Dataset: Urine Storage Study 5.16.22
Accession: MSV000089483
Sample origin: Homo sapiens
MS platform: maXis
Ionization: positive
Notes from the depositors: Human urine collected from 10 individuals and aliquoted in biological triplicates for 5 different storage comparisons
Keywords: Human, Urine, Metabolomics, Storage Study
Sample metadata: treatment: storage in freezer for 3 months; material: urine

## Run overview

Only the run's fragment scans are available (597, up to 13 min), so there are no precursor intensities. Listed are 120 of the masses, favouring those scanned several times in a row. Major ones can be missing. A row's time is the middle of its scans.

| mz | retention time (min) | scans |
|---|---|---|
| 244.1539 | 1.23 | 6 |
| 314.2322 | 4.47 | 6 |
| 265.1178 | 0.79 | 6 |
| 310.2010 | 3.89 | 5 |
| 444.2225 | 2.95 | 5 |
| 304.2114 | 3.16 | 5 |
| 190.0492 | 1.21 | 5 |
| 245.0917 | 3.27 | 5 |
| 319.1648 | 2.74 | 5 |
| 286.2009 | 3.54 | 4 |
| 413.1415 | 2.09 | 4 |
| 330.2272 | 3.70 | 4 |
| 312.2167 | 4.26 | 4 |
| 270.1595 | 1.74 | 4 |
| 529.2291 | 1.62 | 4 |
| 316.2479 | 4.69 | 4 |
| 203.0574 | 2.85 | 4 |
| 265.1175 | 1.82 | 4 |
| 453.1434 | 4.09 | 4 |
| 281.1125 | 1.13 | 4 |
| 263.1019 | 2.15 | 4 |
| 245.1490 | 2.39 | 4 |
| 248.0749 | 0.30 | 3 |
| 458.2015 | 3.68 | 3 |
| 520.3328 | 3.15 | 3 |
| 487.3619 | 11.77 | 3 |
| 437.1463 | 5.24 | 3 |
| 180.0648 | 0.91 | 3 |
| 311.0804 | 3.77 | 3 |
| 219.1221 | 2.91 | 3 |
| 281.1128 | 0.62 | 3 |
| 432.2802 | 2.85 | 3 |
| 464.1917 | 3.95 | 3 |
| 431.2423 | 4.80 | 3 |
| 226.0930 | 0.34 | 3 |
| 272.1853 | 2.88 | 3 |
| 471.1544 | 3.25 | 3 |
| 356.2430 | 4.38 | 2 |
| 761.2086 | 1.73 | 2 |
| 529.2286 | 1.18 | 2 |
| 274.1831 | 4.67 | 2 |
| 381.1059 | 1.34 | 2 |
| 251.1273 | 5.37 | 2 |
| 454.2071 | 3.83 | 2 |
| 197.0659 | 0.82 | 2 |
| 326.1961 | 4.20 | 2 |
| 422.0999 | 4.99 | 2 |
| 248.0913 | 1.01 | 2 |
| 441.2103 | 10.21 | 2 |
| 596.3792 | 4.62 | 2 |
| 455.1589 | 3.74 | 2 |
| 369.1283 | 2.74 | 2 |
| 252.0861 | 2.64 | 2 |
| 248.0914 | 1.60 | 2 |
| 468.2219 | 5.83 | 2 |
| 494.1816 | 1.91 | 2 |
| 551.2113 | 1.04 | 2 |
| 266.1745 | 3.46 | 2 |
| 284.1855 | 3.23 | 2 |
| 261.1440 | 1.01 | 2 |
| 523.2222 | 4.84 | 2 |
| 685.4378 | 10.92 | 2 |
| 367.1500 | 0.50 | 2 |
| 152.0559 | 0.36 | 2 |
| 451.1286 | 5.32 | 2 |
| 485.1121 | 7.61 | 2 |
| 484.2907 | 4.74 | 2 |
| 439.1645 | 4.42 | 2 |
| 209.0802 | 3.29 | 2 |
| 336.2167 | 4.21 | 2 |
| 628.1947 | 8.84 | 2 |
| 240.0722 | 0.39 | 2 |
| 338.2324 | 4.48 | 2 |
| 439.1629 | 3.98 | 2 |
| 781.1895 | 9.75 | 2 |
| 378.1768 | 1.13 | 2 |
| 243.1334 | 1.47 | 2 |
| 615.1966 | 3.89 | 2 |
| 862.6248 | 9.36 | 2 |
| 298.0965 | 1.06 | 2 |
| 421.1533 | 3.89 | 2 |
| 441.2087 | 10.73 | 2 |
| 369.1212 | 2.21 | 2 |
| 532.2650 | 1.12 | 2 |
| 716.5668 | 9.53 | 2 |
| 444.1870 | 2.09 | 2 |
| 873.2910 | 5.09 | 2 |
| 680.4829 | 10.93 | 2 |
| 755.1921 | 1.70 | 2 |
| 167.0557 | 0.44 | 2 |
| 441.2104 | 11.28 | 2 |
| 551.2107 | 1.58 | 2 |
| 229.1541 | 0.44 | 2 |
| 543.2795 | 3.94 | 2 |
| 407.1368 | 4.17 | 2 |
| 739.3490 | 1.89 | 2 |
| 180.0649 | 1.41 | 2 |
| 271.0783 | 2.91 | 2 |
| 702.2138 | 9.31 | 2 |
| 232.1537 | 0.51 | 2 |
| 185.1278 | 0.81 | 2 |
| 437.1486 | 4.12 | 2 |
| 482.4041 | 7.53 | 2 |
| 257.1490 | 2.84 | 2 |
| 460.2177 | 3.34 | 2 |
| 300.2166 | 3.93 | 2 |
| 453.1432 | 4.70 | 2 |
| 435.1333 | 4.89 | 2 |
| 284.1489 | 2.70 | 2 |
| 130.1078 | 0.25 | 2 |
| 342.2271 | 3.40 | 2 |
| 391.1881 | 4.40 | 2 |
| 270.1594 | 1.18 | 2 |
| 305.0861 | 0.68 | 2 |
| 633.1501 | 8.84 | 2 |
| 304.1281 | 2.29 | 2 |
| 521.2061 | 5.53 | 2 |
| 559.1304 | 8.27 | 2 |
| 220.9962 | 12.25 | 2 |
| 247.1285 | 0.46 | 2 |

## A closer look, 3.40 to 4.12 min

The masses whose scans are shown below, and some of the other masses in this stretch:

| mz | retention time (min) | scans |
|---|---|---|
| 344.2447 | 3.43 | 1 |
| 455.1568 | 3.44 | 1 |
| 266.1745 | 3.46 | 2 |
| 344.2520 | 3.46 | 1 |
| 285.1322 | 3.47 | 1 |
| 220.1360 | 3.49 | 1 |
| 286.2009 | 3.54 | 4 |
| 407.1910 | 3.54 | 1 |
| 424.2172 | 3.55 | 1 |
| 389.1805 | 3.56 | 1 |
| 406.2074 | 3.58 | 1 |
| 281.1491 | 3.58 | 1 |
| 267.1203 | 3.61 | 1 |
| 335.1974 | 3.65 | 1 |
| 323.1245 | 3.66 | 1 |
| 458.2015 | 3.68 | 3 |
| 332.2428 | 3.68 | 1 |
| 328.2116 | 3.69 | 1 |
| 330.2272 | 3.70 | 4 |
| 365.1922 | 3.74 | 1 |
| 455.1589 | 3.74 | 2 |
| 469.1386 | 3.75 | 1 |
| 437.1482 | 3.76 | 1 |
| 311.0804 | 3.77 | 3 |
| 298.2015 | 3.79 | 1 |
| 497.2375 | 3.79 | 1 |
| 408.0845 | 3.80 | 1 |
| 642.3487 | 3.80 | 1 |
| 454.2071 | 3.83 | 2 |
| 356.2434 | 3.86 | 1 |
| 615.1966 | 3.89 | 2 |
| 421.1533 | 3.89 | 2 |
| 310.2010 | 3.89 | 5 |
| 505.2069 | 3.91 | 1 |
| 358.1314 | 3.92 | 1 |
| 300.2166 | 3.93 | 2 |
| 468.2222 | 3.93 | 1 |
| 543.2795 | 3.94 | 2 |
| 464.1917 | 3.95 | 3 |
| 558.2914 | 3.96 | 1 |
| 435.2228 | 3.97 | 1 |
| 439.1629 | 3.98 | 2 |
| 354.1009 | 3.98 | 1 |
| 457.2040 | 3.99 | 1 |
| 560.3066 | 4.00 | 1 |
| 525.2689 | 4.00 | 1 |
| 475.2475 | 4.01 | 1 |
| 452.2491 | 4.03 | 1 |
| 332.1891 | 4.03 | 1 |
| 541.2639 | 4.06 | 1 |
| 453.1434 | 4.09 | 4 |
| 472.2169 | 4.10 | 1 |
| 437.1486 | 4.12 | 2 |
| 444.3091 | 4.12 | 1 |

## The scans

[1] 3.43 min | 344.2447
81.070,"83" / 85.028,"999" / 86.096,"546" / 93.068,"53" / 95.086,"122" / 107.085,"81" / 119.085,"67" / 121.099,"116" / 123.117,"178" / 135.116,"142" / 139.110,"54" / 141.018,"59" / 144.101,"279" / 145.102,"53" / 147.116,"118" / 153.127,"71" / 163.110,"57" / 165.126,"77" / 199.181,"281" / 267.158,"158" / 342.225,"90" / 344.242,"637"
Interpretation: Level 3: CAR 11:1;O | C18H33NO5 | [M+H]+.
Annotated peaks:
- 81.070 C6H9+
- 85.028 C4H5O2+
- 86.096 C5H12N+
- 95.086 C7H11+
- 107.085 C8H11+
- 119.085 C9H11+
- 123.117 C9H15+
- 135.116 C10H15+
- 141.018 C6H5O4+
- 144.101 C7H14NO2+
- 147.116 C11H15+
- 153.127 C10H17O+ (loss of C8H17NO4)
- 163.110 C11H15O+
- 165.126 C11H17O+ (loss of C7H17NO4)
- 267.158 C15H23O4+
- 344.242 C18H34NO5+ precursor

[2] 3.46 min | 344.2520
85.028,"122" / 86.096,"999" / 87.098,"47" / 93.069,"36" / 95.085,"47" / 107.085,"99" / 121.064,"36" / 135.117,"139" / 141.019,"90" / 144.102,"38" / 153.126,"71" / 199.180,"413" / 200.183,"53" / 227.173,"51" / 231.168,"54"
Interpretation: Ion C17H34N3O4+, likely [M+H]+ of C17H33N3O4; structure open.
Annotated peaks:
- 85.028 C4H5O2+
- 86.096 C5H12N+
- 95.085 C7H11+
- 107.085 C8H11+
- 135.117 C10H15+
- 153.126 C10H17O+ (loss of C7H17N3O3)
- 199.180 C11H23N2O+ (loss of C6H11NO3)
- 231.168 C11H23N2O3+ (loss of C6H11NO)

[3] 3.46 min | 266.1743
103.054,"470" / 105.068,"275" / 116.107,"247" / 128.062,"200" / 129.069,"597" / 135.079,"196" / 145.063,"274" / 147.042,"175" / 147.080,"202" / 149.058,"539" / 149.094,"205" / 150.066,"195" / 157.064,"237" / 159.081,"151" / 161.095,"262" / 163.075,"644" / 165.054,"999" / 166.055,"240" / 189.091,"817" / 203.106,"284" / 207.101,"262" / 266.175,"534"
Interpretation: [M+H]+ of C15H23NO3; probably oxprenolol, C=CCOc1ccccc1OCC(O)CNC(C)C or a near isomer.
Chance of each structure for C15H23NO3 [M+H]+:
- oxprenolol, C=CCOc1ccccc1OCC(O)CNC(C)C: 43%
- 4-Hydroxy-alprenolol, C=CCc1cc(O)ccc1OCC(O)CNC(C)C: 12%
- other: 45%
Annotated peaks:
- 103.054 C8H7+ (loss of C7H17NO3)
- 116.107 C6H14NO+ (loss of C9H10O2)
- 128.062 C10H8+•
- 129.069 C10H9+
- 135.079 C9H11O+ (loss of C6H13NO2)
- 145.063 C10H9O+
- 147.080 C10H11O+ (loss of C5H13NO2)
- 149.058 C9H9O2+ (loss of C6H15NO)
- 150.066 C9H10O2+•
- 161.095 C11H13O+ (loss of C4H11NO2)
- 163.075 C10H11O2+ (loss of C5H13NO)
- 165.054 C9H9O3+ (loss of C6H15N)
- 203.106 C13H15O2+
- 207.101 C12H15O3+ (loss of C3H9N)
- 266.175 C15H24NO3+ precursor

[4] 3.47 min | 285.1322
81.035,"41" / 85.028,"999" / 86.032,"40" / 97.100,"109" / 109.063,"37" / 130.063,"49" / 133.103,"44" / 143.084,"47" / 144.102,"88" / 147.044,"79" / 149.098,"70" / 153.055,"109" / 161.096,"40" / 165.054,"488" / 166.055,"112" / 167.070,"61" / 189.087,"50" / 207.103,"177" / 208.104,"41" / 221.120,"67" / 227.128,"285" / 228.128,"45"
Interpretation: Ion C14H21O6+, likely [M+H]+ of C14H20O6; structure open. A better scan would help confirm this.
Chance of each structure for C14H20O6 [M+H]+:
- Cc1c(CCCC(C)O)oc(CCC(=O)O)c1C(=O)O: 46%
- other: 54%
Annotated peaks:
- 85.028 C4H5O2+
- 97.100 C7H13+ (loss of C7H8O6)
- 143.084 C11H11+
- 147.044 C9H7O2+
- 161.096 C11H13O+ (loss of C3H8O5)
- 165.054 C9H9O3+ (loss of C5H12O3)
- 227.128 C12H19O4+ (loss of C2H2O2)

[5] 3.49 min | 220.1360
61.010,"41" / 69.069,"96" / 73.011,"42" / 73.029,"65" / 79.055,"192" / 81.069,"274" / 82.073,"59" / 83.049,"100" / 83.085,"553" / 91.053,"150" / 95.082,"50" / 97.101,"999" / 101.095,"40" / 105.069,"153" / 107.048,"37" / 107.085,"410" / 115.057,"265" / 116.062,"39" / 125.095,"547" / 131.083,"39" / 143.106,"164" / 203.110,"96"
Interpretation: Ion formula probably C10H22NO2S+. The call may need more than this one scan.
Annotated peaks:
- 61.010 C2H5S+ (loss of C8H17NO2)
- 69.069 C5H9+ (loss of C5H13NO2S)
- 73.011 C3H5S+ (loss of C7H17NO2)
- 73.029 C3H5O2+ (loss of C7H17NS)
- 81.069 C6H9+
- 83.049 C5H7O+
- 83.085 C6H11+ (loss of C4H11NO2S)
- 91.053 C7H7+
- 97.101 C7H13+ (loss of C3H9NO2S)
- 105.069 C8H9+
- 107.085 C8H11+
- 115.057 C6H11S+ (loss of C4H11NO2)
- 125.095 C8H13O+
- 143.106 C8H15O2+ (loss of C2H7NS)

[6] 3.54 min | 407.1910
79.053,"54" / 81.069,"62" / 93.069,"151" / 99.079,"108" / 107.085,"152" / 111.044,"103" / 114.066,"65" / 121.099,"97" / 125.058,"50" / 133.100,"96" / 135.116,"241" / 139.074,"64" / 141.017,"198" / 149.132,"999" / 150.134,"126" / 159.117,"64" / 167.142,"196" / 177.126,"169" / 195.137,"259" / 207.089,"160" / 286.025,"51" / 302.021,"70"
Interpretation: Ion C18H31O10+, likely [M+H]+ of C18H30O10; structure open.
Annotated peaks:
- 79.053 C6H7+
- 81.069 C6H9+
- 93.069 C7H9+
- 99.079 C6H11O+
- 107.085 C8H11+
- 111.044 C6H7O2+
- 125.058 C7H9O2+
- 133.100 C10H13+
- 135.116 C10H15+
- 139.074 C8H11O2+
- 141.017 C6H5O4+
- 149.132 C11H17+
- 159.117 C12H15+
- 167.142 C11H19O+
- 177.126 C12H17O+
- 195.137 C12H19O2+

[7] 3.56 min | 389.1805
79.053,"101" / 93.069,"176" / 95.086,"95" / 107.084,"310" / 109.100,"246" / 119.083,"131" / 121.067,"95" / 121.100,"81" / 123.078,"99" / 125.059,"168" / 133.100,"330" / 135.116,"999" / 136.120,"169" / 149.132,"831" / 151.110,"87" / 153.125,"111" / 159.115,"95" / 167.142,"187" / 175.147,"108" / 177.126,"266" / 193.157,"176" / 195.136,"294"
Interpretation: Elutes with scan 6, and the two masses fit one molecule, C18H30O10, as [M+H]+ there and [M+H-H2O]+ here. The ion is then C18H29O9+.
Annotated peaks:
- 79.053 C6H7+
- 93.069 C7H9+
- 107.084 C8H11+
- 109.100 C8H13+
- 121.100 C9H13+
- 125.059 C7H9O2+
- 133.100 C10H13+
- 135.116 C10H15+
- 149.132 C11H17+
- 151.110 C10H15O+
- 159.115 C12H15+
- 167.142 C11H19O+
- 175.147 C13H19+
- 177.126 C12H17O+
- 193.157 C13H21O+ (loss of C5H8O8)
- 195.136 C12H19O2+ (loss of C6H10O7)

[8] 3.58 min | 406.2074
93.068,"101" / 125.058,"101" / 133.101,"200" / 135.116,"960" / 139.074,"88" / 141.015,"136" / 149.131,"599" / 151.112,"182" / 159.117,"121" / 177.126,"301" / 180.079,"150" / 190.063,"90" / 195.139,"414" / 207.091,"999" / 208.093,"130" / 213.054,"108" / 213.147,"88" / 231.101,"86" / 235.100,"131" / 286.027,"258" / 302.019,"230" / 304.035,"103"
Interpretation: Ion C18H32NO9+, likely [M+NH4]+ of C18H28O9; structure open.

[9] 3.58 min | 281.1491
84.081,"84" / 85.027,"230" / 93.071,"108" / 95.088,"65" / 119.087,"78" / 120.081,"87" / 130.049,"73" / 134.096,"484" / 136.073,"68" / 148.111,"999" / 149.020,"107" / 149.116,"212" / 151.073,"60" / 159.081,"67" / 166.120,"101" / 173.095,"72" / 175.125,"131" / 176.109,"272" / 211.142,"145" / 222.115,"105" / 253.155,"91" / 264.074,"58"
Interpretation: Ion C14H21N2O4+, likely [M+H]+ of C14H20N2O4; structure open.
Chance of each structure for C14H20N2O4 [M+H]+:
- CC(=O)NC(CCCCn1c(C)ccc1C=O)C(=O)O (in silico): 17%
- other: 83%
Annotated peaks:
- 84.081 C5H10N+ (loss of C9H11NO4)
- 85.027 C4H5O2+ (loss of C10H16N2O2)
- 130.049 C5H8NO3+ (loss of C9H13NO)
- 134.096 C9H12N+ (loss of C5H9NO4)
- 148.111 C10H14N+ (loss of C4H7NO4)
- 173.095 C12H13O+ (loss of C2H8N2O3)
- 211.142 C11H19N2O2+ (loss of C3H2O2)

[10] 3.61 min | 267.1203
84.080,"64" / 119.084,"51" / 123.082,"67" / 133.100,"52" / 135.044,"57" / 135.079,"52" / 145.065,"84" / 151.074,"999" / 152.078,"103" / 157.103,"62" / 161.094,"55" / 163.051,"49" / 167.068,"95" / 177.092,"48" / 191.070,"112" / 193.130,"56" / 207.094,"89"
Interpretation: Ion C12H20NaO5+, likely [M+Na]+ of C12H20O5; structure open. Another ion of the same compound would help confirm this.
Annotated peaks:
- 119.084 C9H11+
- 133.100 C10H13+
- 135.044 C8H7O2+
- 135.079 C9H11O+
- 151.074 C9H11O2+
- 167.068 C9H11O3+

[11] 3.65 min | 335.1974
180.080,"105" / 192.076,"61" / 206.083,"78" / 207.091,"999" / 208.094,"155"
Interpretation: Ion C19H23N6+, likely [M+H]+ of C19H22N6; structure open.
Chance of each structure for C19H22N6 [M+H]+:
- CCCCC(N)=NCc1ccc(-c2ccccc2-c2nn[nH]n2)cc1: 29%
- CN1CCN(Cc2ccc(-c3ccccc3-c3nn[nH]n3)cc2)CC1: 17%
- other: 54%
Annotated peaks:
- 180.080 C13H10N+ (loss of C6H13N5)
- 207.091 C14H11N2+ (loss of C5H12N4)

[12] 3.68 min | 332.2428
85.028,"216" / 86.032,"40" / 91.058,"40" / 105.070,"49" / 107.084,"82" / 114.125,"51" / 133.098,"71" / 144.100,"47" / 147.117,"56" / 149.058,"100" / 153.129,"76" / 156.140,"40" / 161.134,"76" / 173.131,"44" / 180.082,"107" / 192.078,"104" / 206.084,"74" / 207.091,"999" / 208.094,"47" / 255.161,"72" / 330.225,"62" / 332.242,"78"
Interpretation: Ion formula probably C17H34NO5+. A better scan would help confirm this. Some main peaks are unassigned, so the spectrum may be mixed.

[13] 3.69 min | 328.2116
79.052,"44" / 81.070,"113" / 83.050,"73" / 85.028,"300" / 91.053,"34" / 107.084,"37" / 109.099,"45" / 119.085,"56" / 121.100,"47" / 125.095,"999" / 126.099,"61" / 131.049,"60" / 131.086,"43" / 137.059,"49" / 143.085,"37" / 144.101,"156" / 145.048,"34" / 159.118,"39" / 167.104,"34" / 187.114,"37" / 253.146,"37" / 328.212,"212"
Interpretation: Ion formula probably C17H30NO5+.
Annotated peaks:
- 81.070 C6H9+
- 85.028 C4H5O2+
- 119.085 C9H11+
- 121.100 C9H13+
- 125.095 C8H13O+
- 131.086 C10H11+
- 137.059 C8H9O2+ (loss of C9H21NO3)
- 144.101 C7H14NO2+ (loss of C10H16O3)
- 328.212 C17H30NO5+ precursor

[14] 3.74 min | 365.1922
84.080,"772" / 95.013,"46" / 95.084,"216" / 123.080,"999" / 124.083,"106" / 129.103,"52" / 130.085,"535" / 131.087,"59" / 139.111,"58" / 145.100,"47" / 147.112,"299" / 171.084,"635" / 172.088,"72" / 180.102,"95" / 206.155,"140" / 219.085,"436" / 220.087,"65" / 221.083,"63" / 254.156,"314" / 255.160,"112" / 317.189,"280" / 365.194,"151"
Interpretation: Ion C16H33N2O3S2+, likely [M+H]+ of C16H32N2O3S2; structure open. Likely class: Carboxylic acids and derivatives.
Chance of each structure for C16H32N2O3S2 [M+H]+:
- CSCCC(CCCCC(=O)NCCCCC(N)C(=O)O)SC (in silico): 18%
- other: 82%
Annotated peaks:
- 84.080 C5H10N+
- 95.084 C7H11+
- 123.080 C8H11O+
- 130.085 C6H12NO2+
- 139.111 C9H15O+
- 145.100 C11H13+
- 147.112 C6H15N2O2+
- 171.084 C9H15OS+ (loss of C7H18N2O2S)
- 219.085 C10H19OS2+ (loss of C6H14N2O2)
- 254.156 C14H24NOS+
- 317.189 C15H29N2O3S+ (loss of CH4S)
- 365.194 C16H33N2O3S2+ precursor

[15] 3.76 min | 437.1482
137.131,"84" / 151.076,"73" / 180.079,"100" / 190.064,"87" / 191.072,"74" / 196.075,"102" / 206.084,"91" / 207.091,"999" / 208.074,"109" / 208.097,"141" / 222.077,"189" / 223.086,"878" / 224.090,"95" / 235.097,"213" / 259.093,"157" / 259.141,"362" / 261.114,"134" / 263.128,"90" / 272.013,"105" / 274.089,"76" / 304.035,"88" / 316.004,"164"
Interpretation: [M+H]+ of C22H21ClN6O2; best candidate, uncertain: Losartan carboxylic acid, CCCCc1nc(Cl)c(C(=O)O)n1Cc1ccc(-c2ccccc2-c2nn[nH]n2)cc1. Likely class: Azoles.
Chance of each structure for C22H21ClN6O2 [M+H]+:
- Losartan carboxylic acid, CCCCc1nc(Cl)c(C(=O)O)n1Cc1ccc(-c2ccccc2-c2nn[nH]n2)cc1: 56%
- other: 44%
Annotated peaks:
- 137.131 C10H17+
- 190.064 C14H8N+
- 196.075 C13H10NO+
- 207.091 C14H11N2+
- 208.074 C14H10NO+
- 261.114 C15H18ClN2+ (loss of C7H4N4O2)

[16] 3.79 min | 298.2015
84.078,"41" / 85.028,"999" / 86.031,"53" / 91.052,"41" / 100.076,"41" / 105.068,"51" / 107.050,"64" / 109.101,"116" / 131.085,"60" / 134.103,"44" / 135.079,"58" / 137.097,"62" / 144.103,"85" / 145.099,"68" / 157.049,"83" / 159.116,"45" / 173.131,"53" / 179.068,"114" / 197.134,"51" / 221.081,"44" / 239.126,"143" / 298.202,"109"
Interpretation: Ion formula C16H28NO4+; adduct and structure open.
Annotated peaks:
- 85.028 C4H5O2+
- 109.101 C8H13+ (loss of C8H15NO4)
- 131.085 C10H11+
- 135.079 C9H11O+ (loss of C7H17NO3)
- 157.049 C7H9O4+ (loss of C9H19N)
- 159.116 C12H15+
- 173.131 C13H17+
- 239.126 C13H19O4+ (loss of C3H9N)
- 298.202 C16H28NO4+ precursor

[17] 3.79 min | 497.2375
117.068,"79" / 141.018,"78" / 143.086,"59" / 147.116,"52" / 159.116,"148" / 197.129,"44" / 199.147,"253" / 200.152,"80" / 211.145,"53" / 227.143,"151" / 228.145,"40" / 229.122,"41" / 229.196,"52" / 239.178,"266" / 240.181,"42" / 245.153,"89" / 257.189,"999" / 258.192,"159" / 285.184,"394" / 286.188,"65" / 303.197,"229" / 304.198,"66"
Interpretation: Ion C25H37O10+, likely [M+H]+ of C25H36O10; structure open.
Annotated peaks:
- 141.018 C6H5O4+
- 147.116 C11H15+
- 159.116 C12H15+
- 199.147 C15H19+
- 227.143 C16H19O+
- 239.178 C18H23+
- 245.153 C16H21O2+
- 257.189 C18H25O+
- 285.184 C19H25O2+

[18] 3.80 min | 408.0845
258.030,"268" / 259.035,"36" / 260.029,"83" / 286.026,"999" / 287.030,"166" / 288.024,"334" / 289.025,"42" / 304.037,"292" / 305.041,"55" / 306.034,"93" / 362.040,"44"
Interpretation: [M+H]+ of C19H18ClNO7; best candidate, uncertain: CCOC(=O)c1c(COCC(=O)O)nc(C)c(C(=O)O)c1-c1ccccc1Cl.
Chance of each structure for C19H18ClNO7 [M+H]+:
- CCOC(=O)c1c(COCC(=O)O)nc(C)c(C(=O)O)c1-c1ccccc1Cl: 50%
- other: 50%
Annotated peaks:
- 258.030 C14H9ClNO2+ (loss of C5H10O5)
- 286.026 C15H9ClNO3+ (loss of C4H10O4)
- 288.024 C11H11ClNO6+ (loss of C8H8O)
- 304.037 C15H11ClNO4+ (loss of C4H8O3)
- 362.040 C17H13ClNO6+ (loss of C2H6O)

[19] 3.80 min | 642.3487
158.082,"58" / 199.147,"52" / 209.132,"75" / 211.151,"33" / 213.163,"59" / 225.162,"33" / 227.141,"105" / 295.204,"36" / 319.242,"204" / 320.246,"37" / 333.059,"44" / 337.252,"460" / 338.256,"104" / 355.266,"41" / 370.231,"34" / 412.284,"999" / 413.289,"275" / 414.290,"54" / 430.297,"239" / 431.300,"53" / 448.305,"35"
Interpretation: [M+H]+ of C32H51NO12; a weak lead is CC(CCC(=O)NCC(=O)O)C1CCC2C3C(O)CC4CC(OC5OC(C(=O)O)C(O)C(O)C5O)CCC4(C)C3CC(O)C12C or something close to it.
Chance of each structure for C32H51NO12 [M+H]+:
- CC(CCC(=O)NCC(=O)O)C1CCC2C3C(O)CC4CC(OC5OC(C(=O)O)C(O)C(O)C5O)CCC4(C)C3CC(O)C12C: 19%
- CC(CCC(=O)NCC(=O)O)C1CCC2C3CCC4CC(OC5OC(C(=O)O)C(O)C(O)C5O)CC(O)C4(C)C3CC(O)C12C: 4%
- CC(CCC(=O)NCC(=O)O)C1CCC2C3C(O)CC4CC(O)CCC4(C)C3CC(OC3OC(C(=O)O)C(O)C(O)C3O)C12C (in silico): 3%
- other: 74%
Annotated peaks:
- 199.147 C15H19+
- 209.132 C16H17+
- 213.163 C16H21+
- 227.141 C16H19O+
- 333.059 C16H13O8+
- 337.252 C24H33O+
- 412.284 C26H38NO3+

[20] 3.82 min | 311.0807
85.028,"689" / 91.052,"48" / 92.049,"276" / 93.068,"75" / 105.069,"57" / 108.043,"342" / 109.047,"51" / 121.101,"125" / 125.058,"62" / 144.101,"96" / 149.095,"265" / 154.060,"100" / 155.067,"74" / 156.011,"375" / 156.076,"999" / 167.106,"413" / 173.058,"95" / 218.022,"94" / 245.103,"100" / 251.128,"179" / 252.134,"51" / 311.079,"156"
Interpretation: [M+H]+ of C12H14N4O4S; best candidate, uncertain: Sulfadimethoxine, COc1cc(NS(=O)(=O)c2ccc(N)cc2)nc(OC)n1.
Chance of each structure for C12H14N4O4S [M+H]+:
- Sulfadimethoxine, COc1cc(NS(=O)(=O)c2ccc(N)cc2)nc(OC)n1: 58%
- sulphamoprine, COc1cc(OC)nc(NS(=O)(=O)c2ccc(N)cc2)n1: 15%
- Sulfadoxine, COc1ncnc(NS(=O)(=O)c2ccc(N)cc2)c1OC: 10%
- other: 17%
Annotated peaks:
- 85.028 C4H5O2+
- 92.049 C6H6N+
- 105.069 C8H9+
- 108.043 C6H6NO+
- 121.101 C9H13+ (loss of C3H2N4O4S)
- 125.058 C7H9O2+ (loss of C5H6N4O2S)
- 149.095 C10H13O+ (loss of C2H2N4O3S)
- 154.060 C6H8N3O2+ (loss of C6H7NO2S)
- 156.011 C6H6NO2S+ (loss of C6H9N3O2)
- 156.076 C6H10N3O2+ (loss of C6H5NO2S)
- 167.106 C10H15O2+ (loss of C2N4O2S)
- 218.022 C6H8N3O4S+ (loss of C6H7N)
- 311.079 C12H15N4O4S+ precursor

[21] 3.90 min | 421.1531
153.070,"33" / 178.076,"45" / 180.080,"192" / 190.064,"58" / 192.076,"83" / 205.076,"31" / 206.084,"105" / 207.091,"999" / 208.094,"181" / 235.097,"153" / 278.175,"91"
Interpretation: Tentative: Losartan Carboxaldehyde (C22H21ClN6O, [M+H]+), CCCCc1nc(Cl)c(C=O)n1Cc1ccc(-c2ccccc2-c2nn[nH]n2)cc1, or a close isomer.
Annotated peaks:
- 153.070 C12H9+
- 180.080 C13H10N+
- 190.064 C14H8N+
- 206.084 C13H15Cl+•

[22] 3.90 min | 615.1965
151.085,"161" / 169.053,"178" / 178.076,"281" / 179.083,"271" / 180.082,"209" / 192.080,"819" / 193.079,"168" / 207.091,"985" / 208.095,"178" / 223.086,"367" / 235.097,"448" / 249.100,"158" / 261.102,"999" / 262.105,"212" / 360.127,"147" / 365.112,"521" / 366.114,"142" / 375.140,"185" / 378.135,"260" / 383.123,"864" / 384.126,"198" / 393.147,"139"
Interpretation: Ion C28H32ClN6O8+, likely [M+H]+ of C28H31ClN6O8; structure open.
Annotated peaks:
- 151.085 C8H11N2O+
- 169.053 C8H10ClN2+
- 178.076 C14H10+•
- 192.080 C14H10N+
- 207.091 C14H11N2+
- 223.086 C14H11N2O+

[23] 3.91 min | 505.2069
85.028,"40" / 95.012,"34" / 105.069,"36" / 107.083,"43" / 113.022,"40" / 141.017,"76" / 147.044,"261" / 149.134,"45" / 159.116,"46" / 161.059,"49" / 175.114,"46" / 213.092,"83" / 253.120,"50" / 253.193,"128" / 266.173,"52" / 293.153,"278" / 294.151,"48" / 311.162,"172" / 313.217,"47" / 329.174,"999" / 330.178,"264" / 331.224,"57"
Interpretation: Ion C26H33O10+, likely [M+H]+ of C26H32O10; structure open.
Annotated peaks:
- 85.028 C4H5O2+
- 113.022 C5H5O3+
- 141.017 C6H5O4+
- 147.044 C9H7O2+
- 159.116 C12H15+
- 161.059 C10H9O2+
- 253.120 C17H17O2+
- 253.193 C19H25+
- 293.153 C20H21O2+
- 311.162 C20H23O3+ (loss of C6H10O7)
- 329.174 C20H25O4+ (loss of C6H8O6)

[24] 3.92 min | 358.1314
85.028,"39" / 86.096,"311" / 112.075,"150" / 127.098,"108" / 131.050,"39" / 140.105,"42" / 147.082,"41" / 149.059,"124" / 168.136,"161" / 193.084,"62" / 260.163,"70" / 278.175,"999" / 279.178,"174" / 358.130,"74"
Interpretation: Ion C16H24NO6S+, likely [M+H]+ of C16H23NO6S; structure open.
Chance of each structure for C16H23NO6S [M+H]+:
- Desmethyltetrahydropiperine sulfate, O=C(CCCCc1ccc(O)c(OS(=O)(=O)O)c1)N1CCCCC1: 42%
- O=C(CCCCc1ccc(OS(=O)(=O)O)c(O)c1)N1CCCCC1 (in silico): 7%
- other: 51%
Annotated peaks:
- 86.096 C5H12N+
- 112.075 C6H10NO+
- 140.105 C8H14NO+
- 149.059 C9H9O2+
- 193.084 C11H13O3+ (loss of C5H11NO3S)
- 260.163 C16H22NO2+ (loss of H2O4S)
- 278.175 C16H24NO3+ (loss of SO3)
- 358.130 C16H24NO6S+ precursor

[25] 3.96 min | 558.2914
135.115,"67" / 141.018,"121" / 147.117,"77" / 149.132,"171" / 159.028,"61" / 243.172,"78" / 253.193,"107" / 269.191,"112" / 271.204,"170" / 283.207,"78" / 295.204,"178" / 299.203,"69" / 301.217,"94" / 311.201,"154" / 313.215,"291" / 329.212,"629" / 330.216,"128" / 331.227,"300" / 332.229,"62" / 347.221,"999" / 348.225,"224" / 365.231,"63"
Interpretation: Ion formula C27H44NO11+; adduct and structure open.
Annotated peaks:
- 135.115 C10H15+
- 141.018 C6H5O4+
- 149.132 C11H17+
- 159.028 C6H7O5+
- 243.172 C17H23O+
- 253.193 C19H25+
- 271.204 C19H27O+
- 295.204 C21H27O+
- 313.215 C21H29O2+
- 329.212 C24H27N+•
- 331.227 C24H29N+•
- 347.221 C21H31O4+
- 365.231 C21H33O5+ (loss of C6H11NO6)

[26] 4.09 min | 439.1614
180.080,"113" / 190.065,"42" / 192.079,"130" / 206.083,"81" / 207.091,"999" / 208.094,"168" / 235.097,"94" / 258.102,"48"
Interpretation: [M+H]+ of C22H23ClN6O2; a weak lead is CC(O)CCc1nc(Cl)c(CO)n1Cc1ccc(-c2ccccc2-c2nn[nH]n2)cc1 or something close to it.
Chance of each structure for C22H23ClN6O2 [M+H]+:
- CC(O)CCc1nc(Cl)c(CO)n1Cc1ccc(-c2ccccc2-c2nn[nH]n2)cc1: 41%
- CCCC(O)c1nc(Cl)c(CO)n1Cc1ccc(-c2ccccc2-c2nn[nH]n2)cc1: 6%
- other: 53%
Annotated peaks:
- 180.080 C13H10N+
- 190.065 C14H8N+
- 192.079 C14H10N+
- 207.091 C14H11N2+

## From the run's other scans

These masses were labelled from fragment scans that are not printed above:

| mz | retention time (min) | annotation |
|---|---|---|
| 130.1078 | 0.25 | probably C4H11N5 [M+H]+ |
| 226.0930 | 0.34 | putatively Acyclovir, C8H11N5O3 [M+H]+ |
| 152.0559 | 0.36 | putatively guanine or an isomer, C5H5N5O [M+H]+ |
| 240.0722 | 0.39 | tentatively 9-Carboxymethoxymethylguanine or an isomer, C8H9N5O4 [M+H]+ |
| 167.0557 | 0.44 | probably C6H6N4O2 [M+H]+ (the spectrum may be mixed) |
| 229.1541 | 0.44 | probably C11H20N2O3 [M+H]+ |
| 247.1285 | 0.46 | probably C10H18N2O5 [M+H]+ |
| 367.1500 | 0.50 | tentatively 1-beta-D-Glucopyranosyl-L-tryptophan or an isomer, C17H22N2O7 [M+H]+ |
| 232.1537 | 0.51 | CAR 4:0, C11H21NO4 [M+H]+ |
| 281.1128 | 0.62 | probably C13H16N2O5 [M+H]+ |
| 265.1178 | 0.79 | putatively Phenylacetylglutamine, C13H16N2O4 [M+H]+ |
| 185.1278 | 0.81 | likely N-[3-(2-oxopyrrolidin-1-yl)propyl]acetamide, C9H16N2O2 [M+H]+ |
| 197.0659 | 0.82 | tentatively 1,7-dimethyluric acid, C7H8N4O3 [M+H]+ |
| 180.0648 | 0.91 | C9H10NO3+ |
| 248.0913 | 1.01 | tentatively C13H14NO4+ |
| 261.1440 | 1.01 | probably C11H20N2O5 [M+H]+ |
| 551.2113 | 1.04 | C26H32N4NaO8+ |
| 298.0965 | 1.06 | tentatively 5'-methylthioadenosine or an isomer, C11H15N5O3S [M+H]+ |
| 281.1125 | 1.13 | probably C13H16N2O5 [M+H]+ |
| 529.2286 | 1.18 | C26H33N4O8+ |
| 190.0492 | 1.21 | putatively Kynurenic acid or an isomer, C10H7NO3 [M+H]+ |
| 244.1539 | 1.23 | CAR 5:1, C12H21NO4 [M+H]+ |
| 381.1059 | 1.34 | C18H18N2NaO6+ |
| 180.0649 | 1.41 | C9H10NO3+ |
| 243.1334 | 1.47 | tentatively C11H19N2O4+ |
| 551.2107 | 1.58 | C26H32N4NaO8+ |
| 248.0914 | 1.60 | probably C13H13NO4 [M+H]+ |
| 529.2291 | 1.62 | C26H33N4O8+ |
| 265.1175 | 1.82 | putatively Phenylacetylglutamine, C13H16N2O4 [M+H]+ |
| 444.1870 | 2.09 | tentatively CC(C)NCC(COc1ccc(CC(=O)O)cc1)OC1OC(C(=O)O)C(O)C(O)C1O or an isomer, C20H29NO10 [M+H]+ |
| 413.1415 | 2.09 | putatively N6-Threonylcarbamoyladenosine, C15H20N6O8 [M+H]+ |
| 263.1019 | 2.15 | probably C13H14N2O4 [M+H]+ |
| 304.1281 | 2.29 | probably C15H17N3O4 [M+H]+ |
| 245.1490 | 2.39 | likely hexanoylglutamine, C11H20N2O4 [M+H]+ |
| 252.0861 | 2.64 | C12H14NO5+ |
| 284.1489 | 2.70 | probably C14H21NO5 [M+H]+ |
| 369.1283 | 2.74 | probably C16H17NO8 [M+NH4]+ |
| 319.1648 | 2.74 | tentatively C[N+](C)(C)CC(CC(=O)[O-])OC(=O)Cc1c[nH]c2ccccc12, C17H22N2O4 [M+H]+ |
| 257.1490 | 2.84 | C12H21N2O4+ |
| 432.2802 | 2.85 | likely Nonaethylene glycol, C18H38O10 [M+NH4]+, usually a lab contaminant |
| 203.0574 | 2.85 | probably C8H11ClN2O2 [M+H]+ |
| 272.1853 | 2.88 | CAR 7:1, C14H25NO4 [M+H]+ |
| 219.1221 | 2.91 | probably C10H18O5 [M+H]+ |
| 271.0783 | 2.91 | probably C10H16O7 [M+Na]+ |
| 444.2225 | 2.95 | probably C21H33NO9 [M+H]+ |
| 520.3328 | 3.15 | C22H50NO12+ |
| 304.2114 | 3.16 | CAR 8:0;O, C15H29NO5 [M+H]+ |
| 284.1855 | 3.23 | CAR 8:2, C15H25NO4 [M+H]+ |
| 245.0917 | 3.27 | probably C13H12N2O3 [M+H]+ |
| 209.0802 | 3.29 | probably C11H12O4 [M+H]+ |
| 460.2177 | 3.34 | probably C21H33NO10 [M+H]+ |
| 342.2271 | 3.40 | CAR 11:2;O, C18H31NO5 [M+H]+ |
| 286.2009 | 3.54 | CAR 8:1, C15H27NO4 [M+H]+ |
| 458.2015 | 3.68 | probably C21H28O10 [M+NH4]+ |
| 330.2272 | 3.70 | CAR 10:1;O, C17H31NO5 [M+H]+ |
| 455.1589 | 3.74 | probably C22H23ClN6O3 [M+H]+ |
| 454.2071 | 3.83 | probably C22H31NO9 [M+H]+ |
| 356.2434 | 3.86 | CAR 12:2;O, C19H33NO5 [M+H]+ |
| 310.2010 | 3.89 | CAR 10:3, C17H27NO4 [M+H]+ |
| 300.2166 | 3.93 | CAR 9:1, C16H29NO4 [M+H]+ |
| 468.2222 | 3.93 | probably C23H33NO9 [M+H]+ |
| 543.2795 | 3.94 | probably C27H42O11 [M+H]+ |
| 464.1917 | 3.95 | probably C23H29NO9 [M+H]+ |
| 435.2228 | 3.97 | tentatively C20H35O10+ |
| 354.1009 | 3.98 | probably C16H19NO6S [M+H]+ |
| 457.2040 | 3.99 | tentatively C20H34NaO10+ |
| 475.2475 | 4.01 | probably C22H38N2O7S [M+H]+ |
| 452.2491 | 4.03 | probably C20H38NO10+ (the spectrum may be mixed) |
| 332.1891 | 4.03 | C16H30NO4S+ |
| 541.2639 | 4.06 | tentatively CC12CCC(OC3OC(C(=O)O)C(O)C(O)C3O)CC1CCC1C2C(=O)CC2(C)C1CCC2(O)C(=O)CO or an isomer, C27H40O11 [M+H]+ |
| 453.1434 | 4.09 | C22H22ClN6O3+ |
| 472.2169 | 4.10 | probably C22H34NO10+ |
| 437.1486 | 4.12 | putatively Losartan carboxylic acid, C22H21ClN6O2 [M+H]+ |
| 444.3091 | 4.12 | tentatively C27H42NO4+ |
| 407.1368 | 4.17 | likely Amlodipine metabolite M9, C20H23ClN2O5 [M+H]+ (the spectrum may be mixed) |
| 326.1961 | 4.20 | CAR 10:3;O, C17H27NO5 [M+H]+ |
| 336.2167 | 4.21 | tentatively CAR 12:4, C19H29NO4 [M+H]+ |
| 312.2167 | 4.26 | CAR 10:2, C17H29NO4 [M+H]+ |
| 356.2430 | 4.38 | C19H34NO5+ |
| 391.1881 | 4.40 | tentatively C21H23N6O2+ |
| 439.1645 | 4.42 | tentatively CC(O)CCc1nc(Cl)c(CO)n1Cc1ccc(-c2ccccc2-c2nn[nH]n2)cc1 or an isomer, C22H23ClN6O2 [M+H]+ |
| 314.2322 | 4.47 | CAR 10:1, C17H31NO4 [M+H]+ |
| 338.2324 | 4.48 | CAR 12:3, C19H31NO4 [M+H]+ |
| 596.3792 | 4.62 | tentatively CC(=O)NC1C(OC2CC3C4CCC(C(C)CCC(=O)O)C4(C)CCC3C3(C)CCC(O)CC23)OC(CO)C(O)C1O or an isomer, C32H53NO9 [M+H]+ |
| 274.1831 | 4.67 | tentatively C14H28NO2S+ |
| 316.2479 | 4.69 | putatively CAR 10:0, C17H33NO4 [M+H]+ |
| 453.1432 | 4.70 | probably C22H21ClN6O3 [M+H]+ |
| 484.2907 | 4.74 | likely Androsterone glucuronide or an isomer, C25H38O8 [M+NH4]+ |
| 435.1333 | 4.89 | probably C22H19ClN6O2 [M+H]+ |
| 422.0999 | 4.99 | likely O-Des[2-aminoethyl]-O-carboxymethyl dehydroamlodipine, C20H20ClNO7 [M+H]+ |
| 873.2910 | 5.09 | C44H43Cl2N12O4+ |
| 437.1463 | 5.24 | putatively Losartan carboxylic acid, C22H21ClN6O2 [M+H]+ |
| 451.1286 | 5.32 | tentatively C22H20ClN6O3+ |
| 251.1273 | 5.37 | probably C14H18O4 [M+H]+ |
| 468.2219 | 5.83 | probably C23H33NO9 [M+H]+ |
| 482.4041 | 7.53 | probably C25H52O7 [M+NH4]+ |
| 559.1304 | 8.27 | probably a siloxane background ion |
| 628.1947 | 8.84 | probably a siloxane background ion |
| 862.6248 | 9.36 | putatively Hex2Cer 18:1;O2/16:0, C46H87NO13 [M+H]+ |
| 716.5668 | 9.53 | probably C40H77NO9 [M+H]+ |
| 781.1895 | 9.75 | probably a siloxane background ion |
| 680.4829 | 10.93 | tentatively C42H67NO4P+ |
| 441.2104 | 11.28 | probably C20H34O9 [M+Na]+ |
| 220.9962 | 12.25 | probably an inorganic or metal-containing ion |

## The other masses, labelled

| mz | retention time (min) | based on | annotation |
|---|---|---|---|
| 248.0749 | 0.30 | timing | probably [M+Na]+ of the molecule that gives 226.0930 (putatively Acyclovir) |
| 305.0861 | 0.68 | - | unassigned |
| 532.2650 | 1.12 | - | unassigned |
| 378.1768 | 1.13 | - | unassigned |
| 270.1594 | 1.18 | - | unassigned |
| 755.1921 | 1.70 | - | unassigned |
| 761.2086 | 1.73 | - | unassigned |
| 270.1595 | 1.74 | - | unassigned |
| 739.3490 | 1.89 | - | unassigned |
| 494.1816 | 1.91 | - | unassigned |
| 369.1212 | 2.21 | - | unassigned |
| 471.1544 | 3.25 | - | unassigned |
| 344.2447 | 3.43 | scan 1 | CAR 11:1;O, C18H33NO5 [M+H]+ |
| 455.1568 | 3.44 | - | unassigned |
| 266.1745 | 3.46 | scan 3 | likely oxprenolol or an isomer, C15H23NO3 [M+H]+ |
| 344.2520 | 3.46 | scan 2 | probably C17H33N3O4 [M+H]+ |
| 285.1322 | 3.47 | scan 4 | probably C14H20O6 [M+H]+ |
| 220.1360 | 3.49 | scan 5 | tentatively C10H22NO2S+ |
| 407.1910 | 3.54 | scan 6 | probably C18H30O10 [M+H]+ |
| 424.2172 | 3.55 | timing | probably [M+NH4]+ of the molecule that gives 407.1910 (C18H30O10) |
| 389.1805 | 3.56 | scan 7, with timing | probably [M+H-H2O]+ of the molecule that gives 407.1910 (C18H30O10) |
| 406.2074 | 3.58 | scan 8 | probably C18H28O9 [M+NH4]+ |
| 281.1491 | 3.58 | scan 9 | probably C14H20N2O4 [M+H]+ |
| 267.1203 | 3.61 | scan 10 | probably C12H20O5 [M+Na]+ |
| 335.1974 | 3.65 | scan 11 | probably C19H22N6 [M+H]+ |
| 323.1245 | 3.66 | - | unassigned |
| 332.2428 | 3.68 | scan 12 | tentatively C17H34NO5+ (the spectrum may be mixed) |
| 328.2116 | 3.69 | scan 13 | tentatively C17H30NO5+ |
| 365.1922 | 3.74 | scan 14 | probably C16H32N2O3S2 [M+H]+ |
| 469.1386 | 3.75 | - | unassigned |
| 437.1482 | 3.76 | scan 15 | tentatively Losartan carboxylic acid, C22H21ClN6O2 [M+H]+ |
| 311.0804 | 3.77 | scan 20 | tentatively Sulfadimethoxine, C12H14N4O4S [M+H]+, often an added standard |
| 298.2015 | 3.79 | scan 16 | C16H28NO4+ |
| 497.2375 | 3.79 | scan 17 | probably C25H36O10 [M+H]+ |
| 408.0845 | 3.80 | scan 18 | tentatively CCOC(=O)c1c(COCC(=O)O)nc(C)c(C(=O)O)c1-c1ccccc1Cl, C19H18ClNO7 [M+H]+ |
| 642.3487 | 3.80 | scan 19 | tentatively CC(CCC(=O)NCC(=O)O)C1CCC2C3C(O)CC4CC(OC5OC(C(=O)O)C(O)C(O)C5O)CCC4(C)C3CC(O)C12C or an isomer, C32H51NO12 [M+H]+ |
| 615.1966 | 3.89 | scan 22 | probably C28H31ClN6O8 [M+H]+ |
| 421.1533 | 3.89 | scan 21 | tentatively Losartan Carboxaldehyde or an isomer, C22H21ClN6O [M+H]+ |
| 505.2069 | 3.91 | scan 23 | probably C26H32O10 [M+H]+ |
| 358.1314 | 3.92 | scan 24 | probably C16H23NO6S [M+H]+ |
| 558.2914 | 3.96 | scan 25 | C27H44NO11+ |
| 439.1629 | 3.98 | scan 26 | tentatively CC(O)CCc1nc(Cl)c(CO)n1Cc1ccc(-c2ccccc2-c2nn[nH]n2)cc1 or an isomer, C22H23ClN6O2 [M+H]+ |
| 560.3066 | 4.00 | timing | probably [M+NH4]+ of the molecule that gives 543.2795 (C27H42O11) |
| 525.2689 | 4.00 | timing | probably [M+H-H2O]+ of the molecule that gives 543.2795 (C27H42O11) |
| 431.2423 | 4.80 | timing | probably [M+H-2H2O]+ of the molecule that gives 484.2907 (likely Androsterone glucuronide or an isomer) |
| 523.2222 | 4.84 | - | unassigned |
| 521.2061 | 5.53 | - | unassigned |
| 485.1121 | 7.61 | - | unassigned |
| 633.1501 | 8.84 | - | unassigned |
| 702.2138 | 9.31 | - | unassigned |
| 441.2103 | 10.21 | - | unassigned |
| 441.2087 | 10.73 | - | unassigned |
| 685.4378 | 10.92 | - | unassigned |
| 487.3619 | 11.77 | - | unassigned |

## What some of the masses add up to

- At 0.34 min, 2 masses probably come from one molecule, putatively Acyclovir (C8H11N5O3): 226.0930 [M+H]+ and 248.0749 [M+Na]+.
- At 3.54 min, 3 masses probably come from one molecule, C18H30O10: 407.1910 [M+H]+, 424.2172 [M+NH4]+ and 389.1805 [M+H-H2O]+.
- At 3.94 min, 3 masses probably come from one molecule, C27H42O11: 543.2795 [M+H]+, 560.3066 [M+NH4]+ and 525.2689 [M+H-H2O]+.
- At 4.74 min, 2 masses probably come from one molecule, likely Androsterone glucuronide or an isomer (C25H38O8): 484.2907 [M+NH4]+ and 431.2423 [M+H-2H2O]+.